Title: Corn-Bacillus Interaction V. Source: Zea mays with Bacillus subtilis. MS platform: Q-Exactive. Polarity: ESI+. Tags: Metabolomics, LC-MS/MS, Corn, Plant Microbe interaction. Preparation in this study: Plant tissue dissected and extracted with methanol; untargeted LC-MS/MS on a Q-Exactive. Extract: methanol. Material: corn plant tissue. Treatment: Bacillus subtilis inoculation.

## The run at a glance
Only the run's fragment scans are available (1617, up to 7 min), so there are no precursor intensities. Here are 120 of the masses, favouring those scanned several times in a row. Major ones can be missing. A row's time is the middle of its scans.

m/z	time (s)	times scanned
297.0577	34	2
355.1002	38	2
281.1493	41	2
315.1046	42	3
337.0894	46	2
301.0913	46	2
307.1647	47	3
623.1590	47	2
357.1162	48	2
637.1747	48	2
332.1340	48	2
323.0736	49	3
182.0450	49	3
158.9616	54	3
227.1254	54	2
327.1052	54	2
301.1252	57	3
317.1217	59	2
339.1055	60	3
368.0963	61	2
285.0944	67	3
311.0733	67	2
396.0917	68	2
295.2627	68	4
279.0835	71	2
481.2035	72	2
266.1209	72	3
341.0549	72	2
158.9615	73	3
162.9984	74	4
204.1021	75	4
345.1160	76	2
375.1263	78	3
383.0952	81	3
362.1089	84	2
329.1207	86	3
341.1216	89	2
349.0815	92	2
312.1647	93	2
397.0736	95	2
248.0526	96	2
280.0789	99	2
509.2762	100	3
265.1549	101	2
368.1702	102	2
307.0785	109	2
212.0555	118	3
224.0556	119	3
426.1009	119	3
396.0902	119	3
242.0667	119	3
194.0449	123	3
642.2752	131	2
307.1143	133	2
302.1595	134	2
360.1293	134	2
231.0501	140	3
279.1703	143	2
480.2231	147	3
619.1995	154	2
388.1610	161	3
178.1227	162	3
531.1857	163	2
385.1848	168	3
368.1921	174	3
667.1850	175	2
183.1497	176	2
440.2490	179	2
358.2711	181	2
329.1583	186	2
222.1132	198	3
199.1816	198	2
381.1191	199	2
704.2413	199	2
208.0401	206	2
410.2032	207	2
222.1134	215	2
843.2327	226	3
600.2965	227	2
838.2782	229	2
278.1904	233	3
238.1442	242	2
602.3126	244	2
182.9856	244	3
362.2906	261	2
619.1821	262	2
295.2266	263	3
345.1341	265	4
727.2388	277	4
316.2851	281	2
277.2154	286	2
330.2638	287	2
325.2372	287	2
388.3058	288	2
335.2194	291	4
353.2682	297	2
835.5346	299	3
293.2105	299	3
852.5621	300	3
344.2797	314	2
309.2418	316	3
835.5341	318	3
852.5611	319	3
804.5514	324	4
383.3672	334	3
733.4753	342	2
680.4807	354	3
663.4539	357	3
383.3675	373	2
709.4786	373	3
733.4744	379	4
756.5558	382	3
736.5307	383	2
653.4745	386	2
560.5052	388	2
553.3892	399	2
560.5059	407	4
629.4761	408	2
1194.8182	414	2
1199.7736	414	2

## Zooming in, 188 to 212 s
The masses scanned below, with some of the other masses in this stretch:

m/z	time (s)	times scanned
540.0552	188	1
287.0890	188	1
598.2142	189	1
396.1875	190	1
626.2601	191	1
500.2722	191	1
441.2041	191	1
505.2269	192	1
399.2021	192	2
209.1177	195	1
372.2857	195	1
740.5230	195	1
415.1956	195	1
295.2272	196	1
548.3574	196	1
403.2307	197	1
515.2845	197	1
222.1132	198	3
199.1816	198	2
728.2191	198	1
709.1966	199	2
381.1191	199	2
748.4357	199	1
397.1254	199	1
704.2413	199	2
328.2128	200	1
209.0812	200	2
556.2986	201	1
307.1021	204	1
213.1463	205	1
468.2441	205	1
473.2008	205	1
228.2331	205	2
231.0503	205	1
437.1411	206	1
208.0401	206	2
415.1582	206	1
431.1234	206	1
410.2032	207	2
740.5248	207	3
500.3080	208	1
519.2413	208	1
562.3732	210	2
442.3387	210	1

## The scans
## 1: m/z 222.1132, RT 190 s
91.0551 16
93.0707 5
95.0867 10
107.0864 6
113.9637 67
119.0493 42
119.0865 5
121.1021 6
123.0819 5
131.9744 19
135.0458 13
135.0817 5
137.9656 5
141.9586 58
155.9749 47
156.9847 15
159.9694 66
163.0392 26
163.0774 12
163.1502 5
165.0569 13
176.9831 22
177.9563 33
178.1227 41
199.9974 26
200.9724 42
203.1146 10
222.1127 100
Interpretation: The ion is C12H16NO3+. A better scan would help confirm this. Some main peaks are unassigned, so the spectrum may be mixed.

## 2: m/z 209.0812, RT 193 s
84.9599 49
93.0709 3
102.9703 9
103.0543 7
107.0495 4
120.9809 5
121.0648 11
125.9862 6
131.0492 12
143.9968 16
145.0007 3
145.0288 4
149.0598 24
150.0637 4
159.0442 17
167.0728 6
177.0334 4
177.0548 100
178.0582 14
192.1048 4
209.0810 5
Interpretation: The ion is C11H13O4+. Confidence 0.95.
Fragment ions: m/z 209.0810 C11H13O4+ precursor; m/z 177.0548 C10H9O3+; m/z 159.0442 C10H7O2+; m/z 149.0598 C9H9O2+; m/z 145.0288 C9H5O2+; m/z 131.0492 C9H7O+; m/z 121.0648 C8H9O+; m/z 107.0495 C7H7O+; m/z 103.0543 C8H7+
Ranked candidates for C11H12O4 [M+H]+: Sinapaldehyde, COc1cc(C=CC=O)cc(OC)c1O: 8%; Methyl ferulate, COC(=O)C=Cc1ccc(O)c(OC)c1: 8%; something else: 84%

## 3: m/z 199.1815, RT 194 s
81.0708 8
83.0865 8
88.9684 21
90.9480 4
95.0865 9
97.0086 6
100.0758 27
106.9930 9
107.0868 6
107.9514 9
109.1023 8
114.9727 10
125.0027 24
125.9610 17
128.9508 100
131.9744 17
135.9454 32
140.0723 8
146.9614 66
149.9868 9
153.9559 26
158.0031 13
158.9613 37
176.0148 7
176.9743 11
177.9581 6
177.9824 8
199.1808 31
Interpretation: Tentative composition C11H23N2O+. This spectrum alone may not be enough to confirm it. Some main peaks are unassigned, so the spectrum may be mixed.

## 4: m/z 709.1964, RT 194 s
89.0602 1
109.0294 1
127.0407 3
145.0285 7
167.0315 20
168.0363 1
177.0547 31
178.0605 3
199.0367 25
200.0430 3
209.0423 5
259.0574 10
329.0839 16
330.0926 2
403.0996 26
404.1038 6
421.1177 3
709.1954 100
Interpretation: [M+Na]+ of C30H38O18; a weak lead is COc1cc(C=CC(=O)OC2C(O)C(CO)OC2(COC(C)=O)OC2OC(COC(C)=O)C(O)C(OC(C)=O)C2OC(C)=O)ccc1O or something close to it. Confidence 0.51. Class: Carboxylic acids and derivatives.
Fragment ions: m/z 709.1954 C30H38NaO18+ precursor; m/z 421.1177 C13H25O15+; m/z 403.0996 C18H20NaO9+; m/z 329.0839 C12H18NaO9+; m/z 259.0574 C12H12NaO5+; m/z 209.0423 C8H10NaO5+; m/z 199.0367 C10H8NaO3+; m/z 177.0547 C10H9O3+; m/z 167.0315 C6H8NaO4+; m/z 145.0285 C9H5O2+

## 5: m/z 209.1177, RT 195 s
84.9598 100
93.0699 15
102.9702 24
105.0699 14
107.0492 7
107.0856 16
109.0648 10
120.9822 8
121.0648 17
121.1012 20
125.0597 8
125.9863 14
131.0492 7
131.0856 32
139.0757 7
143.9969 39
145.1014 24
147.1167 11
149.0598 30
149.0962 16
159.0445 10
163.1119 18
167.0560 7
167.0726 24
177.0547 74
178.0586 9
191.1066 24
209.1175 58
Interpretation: The ion is C12H17O3+.

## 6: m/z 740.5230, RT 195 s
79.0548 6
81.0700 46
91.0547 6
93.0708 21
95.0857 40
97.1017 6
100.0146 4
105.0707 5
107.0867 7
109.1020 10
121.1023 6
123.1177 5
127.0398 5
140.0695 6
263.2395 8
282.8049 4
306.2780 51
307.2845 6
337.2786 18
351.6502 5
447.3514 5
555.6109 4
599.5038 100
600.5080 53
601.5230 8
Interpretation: [M+H]+ of PE 36:4, C41H74NO8P (rule-based lipid annotation).
Fragment ions: m/z 599.5038 C39H67O4+; m/z 306.2780 C20H36NO+; m/z 127.0398 C6H7O3+; m/z 123.1177 C9H15+; m/z 109.1020 C8H13+; m/z 105.0707 C8H9+; m/z 97.1017 C7H13+; m/z 95.0857 C7H11+; m/z 93.0708 C7H9+; m/z 91.0547 C7H7+; m/z 81.0700 C6H9+; m/z 79.0548 C6H7+

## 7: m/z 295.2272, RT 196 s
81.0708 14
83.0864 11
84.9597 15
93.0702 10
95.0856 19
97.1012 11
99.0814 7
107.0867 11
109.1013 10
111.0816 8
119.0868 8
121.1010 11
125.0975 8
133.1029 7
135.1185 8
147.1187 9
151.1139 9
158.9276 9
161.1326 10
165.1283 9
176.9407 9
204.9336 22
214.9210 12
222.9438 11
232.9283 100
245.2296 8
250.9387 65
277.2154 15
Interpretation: Tentative composition C18H31O3+. Some main peaks are unassigned, so the spectrum may be mixed.

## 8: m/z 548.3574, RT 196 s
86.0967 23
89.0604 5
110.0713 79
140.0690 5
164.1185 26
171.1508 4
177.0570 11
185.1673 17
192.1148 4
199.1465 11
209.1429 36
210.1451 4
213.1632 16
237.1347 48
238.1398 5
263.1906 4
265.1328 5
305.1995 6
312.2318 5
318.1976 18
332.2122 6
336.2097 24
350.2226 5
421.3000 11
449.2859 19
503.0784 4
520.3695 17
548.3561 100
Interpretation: Low-mass fragments fit 110.0713 C5H8N3+, 89.0604 C4H9O2+, 86.0967 C5H12N+. Formula: undetermined. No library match.

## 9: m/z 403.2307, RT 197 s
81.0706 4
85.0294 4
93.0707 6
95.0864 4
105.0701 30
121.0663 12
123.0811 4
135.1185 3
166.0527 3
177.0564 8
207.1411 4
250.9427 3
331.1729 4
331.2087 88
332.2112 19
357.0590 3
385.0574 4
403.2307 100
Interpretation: Likely formula C18H36O8 ([M+Na]+, ion C18H36NaO8+). Confidence 0.89.
Fragment ions: m/z 403.2307 C18H36NaO8+ precursor; m/z 331.2087 C15H32NaO6+; m/z 331.1729 C14H28NaO7+; m/z 123.0811 C8H11O+; m/z 105.0701 C8H9+; m/z 95.0864 C7H11+; m/z 93.0707 C7H9+; m/z 85.0294 C4H5O2+; m/z 81.0706 C6H9+
Ranked candidates for C18H36O8 [M+Na]+: CCC(C)COCCOCCOCCOCCOCCOCCC(=O)O: 43%; CCCCCOCCOCCOCCOCCOCCOCCC(=O)O: 28%; CC(O)COC(C)COC(C)COC(C)COC(C)COCCC(=O)O: 3%; something else: 26%

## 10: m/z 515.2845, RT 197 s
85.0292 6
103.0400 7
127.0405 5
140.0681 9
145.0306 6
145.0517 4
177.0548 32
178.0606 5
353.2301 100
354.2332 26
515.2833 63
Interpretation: Tentative composition C24H44NaO10+. A better scan would help confirm this. Confidence 0.70.
Fragment ions: m/z 515.2833 C24H44NaO10+ precursor; m/z 353.2301 C18H34NaO5+; m/z 177.0548 C10H9O3+; m/z 103.0400 C4H7O3+; m/z 85.0292 C4H5O2+

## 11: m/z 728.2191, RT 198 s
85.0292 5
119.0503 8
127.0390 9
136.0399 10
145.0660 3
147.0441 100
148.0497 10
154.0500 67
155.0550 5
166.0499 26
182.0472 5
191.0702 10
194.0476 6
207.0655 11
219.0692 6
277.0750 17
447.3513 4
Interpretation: Low-mass fragments fit 154.0500 C7H8NO3+, 127.0390 C6H7O3+, 85.0292 C4H5O2+. Formula: undetermined. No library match.

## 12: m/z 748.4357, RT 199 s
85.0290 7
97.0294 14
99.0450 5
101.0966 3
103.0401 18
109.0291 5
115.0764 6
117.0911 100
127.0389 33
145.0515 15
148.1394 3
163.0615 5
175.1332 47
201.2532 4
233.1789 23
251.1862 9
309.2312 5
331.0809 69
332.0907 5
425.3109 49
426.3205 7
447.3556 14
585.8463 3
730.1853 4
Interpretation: Low-mass fragments fit 127.0389 C6H7O3+, 117.0911 C6H13O2+, 109.0291 C6H5O2+, 85.0290 C4H5O2+. Formula: undetermined. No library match.

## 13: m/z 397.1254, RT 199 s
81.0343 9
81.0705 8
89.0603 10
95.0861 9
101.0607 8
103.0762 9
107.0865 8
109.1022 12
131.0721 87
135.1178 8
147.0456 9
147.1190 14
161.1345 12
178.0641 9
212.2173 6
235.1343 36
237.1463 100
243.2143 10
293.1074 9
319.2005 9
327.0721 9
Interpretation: Low-mass fragments fit 103.0762 C5H11O2+, 95.0861 C7H11+, 89.0603 C4H9O2+, 81.0705 C6H9+, 81.0343 C5H5O+. Formula: undetermined. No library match.

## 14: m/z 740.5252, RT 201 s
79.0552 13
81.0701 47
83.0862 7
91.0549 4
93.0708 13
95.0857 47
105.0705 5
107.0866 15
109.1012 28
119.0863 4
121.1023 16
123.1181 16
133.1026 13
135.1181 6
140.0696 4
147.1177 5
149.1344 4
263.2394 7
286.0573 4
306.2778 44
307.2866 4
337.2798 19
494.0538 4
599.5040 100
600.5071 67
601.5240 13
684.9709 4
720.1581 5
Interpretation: [M+H]+ of PE 36:4, C41H74NO8P (rule-based lipid annotation).
Fragment ions: m/z 599.5040 C39H67O4+; m/z 306.2778 C20H36NO+; m/z 147.1177 C11H15+; m/z 119.0863 C9H11+; m/z 109.1012 C8H13+; m/z 105.0705 C8H9+; m/z 95.0857 C7H11+; m/z 93.0708 C7H9+; m/z 91.0549 C7H7+; m/z 83.0862 C6H11+; m/z 81.0701 C6H9+; m/z 79.0552 C6H7+

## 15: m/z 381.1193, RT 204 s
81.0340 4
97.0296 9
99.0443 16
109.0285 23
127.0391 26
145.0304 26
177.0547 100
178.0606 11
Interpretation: The ion is C18H21O9+. Confidence 0.99. Class: Cinnamic acids and derivatives.
Fragment ions: m/z 177.0547 C10H9O3+; m/z 127.0391 C6H7O3+; m/z 109.0285 C6H5O2+; m/z 99.0443 C5H7O2+
Ranked candidates for C18H22O10 [M+H-H2O]+: COc1cc(C=CC(=O)OCC2OC(O)C(O)C(OC(C)=O)C2O)ccc1O (in silico): 9%; COc1cc(C=CC(=O)OC2C(O)OC(CO)C(O)C2OC(C)=O)ccc1O: 5%; COc1cc(C=CC(=O)OCC2OC(O)C(O)C(O)C2OC(C)=O)ccc1O (in silico): 3%; something else: 83%

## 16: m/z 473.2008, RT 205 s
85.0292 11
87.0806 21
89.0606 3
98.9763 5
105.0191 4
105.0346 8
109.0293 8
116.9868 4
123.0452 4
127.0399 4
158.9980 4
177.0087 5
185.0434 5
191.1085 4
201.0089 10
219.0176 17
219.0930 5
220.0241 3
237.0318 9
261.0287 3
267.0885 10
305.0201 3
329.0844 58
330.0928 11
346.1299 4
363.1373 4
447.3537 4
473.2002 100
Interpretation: Likely formula C20H34O11 ([M+Na]+, ion C20H34NaO11+). Another ion of the same compound would help confirm this. Confidence 0.91.
Fragment ions: m/z 473.2002 C20H34NaO11+ precursor; m/z 329.0844 C12H18NaO9+; m/z 127.0399 C6H7O3+; m/z 109.0293 C6H5O2+; m/z 105.0191 C3H5O4+; m/z 89.0606 C4H9O2+; m/z 87.0806 C5H11O+; m/z 85.0292 C4H5O2+

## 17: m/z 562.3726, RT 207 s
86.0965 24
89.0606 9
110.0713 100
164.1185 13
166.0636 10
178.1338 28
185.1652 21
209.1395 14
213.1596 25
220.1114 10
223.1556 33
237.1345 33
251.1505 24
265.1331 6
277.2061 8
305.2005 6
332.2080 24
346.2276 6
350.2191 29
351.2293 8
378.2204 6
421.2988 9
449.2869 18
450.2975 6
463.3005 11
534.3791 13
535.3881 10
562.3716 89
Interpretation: Likely formula C28H47N7O5 ([M+H]+, ion C28H48N7O5+). Confidence 0.90. Class: Carboxylic acids and derivatives.
Fragment ions: m/z 562.3716 C28H48N7O5+ precursor; m/z 534.3791 C27H48N7O4+; m/z 463.3005 C23H39N6O4+; m/z 449.2869 C22H37N6O4+; m/z 351.2293 C19H31N2O4+; m/z 350.2191 C17H28N5O3+; m/z 332.2080 C17H26N5O2+; m/z 305.2005 C21H25N2+; m/z 265.1331 C17H17N2O+; m/z 251.1505 C12H19N4O2+; m/z 237.1345 C11H17N4O2+; m/z 223.1556 C11H19N4O+; m/z 220.1114 C16H14N+; m/z 213.1596 C11H21N2O2+; m/z 185.1652 C10H21N2O+; m/z 178.1338 C10H16N3+; m/z 164.1185 C9H14N3+; m/z 110.0713 C5H8N3+; m/z 86.0965 C5H12N+

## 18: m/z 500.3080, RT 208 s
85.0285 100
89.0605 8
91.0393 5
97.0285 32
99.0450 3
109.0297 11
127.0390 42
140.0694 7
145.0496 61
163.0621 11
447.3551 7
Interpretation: Likely formula C22H42O11 ([M+NH4]+, ion C22H46NO11+). Confidence 0.99. Class: Fatty Acyls.
Fragment ions: m/z 163.0621 C9H9NO2+•; m/z 145.0496 C6H9O4+; m/z 127.0390 C6H7O3+; m/z 97.0285 C5H5O2+; m/z 91.0393 C3H7O3+; m/z 89.0605 C4H9O2+; m/z 85.0285 C4H5O2+
Ranked candidates for C22H42O11 [M+NH4]+: decyl beta-maltopyranoside, CCCCCCCCCCOC1OC(CO)C(OC2OC(CO)C(O)C(O)C2O)C(O)C1O: 10%; CCCCCCCCCCOC1OC(CO)C(O)C(O)C1OC1OC(CO)C(O)C(O)C1O: 7%; something else: 83%

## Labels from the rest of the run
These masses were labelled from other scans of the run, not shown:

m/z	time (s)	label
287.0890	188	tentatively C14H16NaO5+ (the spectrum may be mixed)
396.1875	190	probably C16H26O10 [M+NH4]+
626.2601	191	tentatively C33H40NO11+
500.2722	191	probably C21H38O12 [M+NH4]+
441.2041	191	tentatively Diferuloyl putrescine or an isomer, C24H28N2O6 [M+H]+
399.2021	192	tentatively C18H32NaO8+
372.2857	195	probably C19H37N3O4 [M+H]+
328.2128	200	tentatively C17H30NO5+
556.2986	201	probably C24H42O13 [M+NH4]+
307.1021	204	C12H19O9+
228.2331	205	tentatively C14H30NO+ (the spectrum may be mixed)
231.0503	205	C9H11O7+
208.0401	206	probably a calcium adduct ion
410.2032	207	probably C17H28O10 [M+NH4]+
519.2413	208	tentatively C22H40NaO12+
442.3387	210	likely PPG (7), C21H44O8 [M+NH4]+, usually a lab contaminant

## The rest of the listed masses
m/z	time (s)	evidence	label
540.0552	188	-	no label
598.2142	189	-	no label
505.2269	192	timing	probably [M+Na]+ of the molecule that gives 500.2722 (C21H38O12)
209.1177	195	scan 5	probably C12H17O3+
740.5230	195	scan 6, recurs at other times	PE 36:4, C41H74NO8P [M+H]+ (perhaps background, or a peak's tail)
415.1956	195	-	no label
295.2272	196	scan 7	tentatively C18H31O3+ (the spectrum may be mixed)
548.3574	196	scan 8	no label
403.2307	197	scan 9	probably C18H36O8 [M+Na]+
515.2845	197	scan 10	tentatively C24H44NaO10+
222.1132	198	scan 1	probably C12H16NO3+ (the spectrum may be mixed)
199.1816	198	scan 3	tentatively C11H23N2O+ (the spectrum may be mixed)
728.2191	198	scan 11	no label
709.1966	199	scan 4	tentatively COc1cc(C=CC(=O)OC2C(O)C(CO)OC2(COC(C)=O)OC2OC(COC(C)=O)C(O)C(OC(C)=O)C2OC(C)=O)ccc1O or an isomer, C30H38O18 [M+Na]+
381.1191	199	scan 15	C18H21O9+
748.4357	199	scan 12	no label
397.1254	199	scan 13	no label
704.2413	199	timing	probably [M+NH4]+ of the molecule that gives 709.1966 (C30H38O18)
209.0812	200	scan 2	C11H13O4+
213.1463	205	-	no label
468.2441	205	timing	probably [M+NH4]+ of the molecule that gives 473.2008 (C20H34O11)
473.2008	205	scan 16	probably C20H34O11 [M+Na]+
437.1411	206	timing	probably [M+2Na-H]+ of the molecule that gives 410.2032 (C17H28O10)
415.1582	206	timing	probably [M+Na]+ of the molecule that gives 410.2032 (C17H28O10)
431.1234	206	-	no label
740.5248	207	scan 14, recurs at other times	PE 36:4, C41H74NO8P [M+H]+ (perhaps background, or a peak's tail)
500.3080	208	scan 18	probably C22H42O11 [M+NH4]+
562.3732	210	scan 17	probably C28H47N7O5 [M+H]+

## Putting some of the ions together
- At 191 s, 2 masses probably come from one molecule, C21H38O12: 500.2722 [M+NH4]+ and 505.2269 [M+Na]+.
- At 199 s, 2 masses probably come from one molecule, tentatively COc1cc(C=CC(=O)OC2C(O)C(CO)OC2(COC(C)=O)OC2OC(COC(C)=O)C(O)C(OC(C)=O)C2OC(C)=O)ccc1O or an isomer (C30H38O18): 709.1966 [M+Na]+ and 704.2413 [M+NH4]+.
- At 205 s, 2 masses probably come from one molecule, C20H34O11: 473.2008 [M+Na]+ and 468.2441 [M+NH4]+.
- At 207 s, 3 masses probably come from one molecule, C17H28O10: 410.2032 [M+NH4]+, 415.1582 [M+Na]+ and 437.1411 [M+2Na-H]+.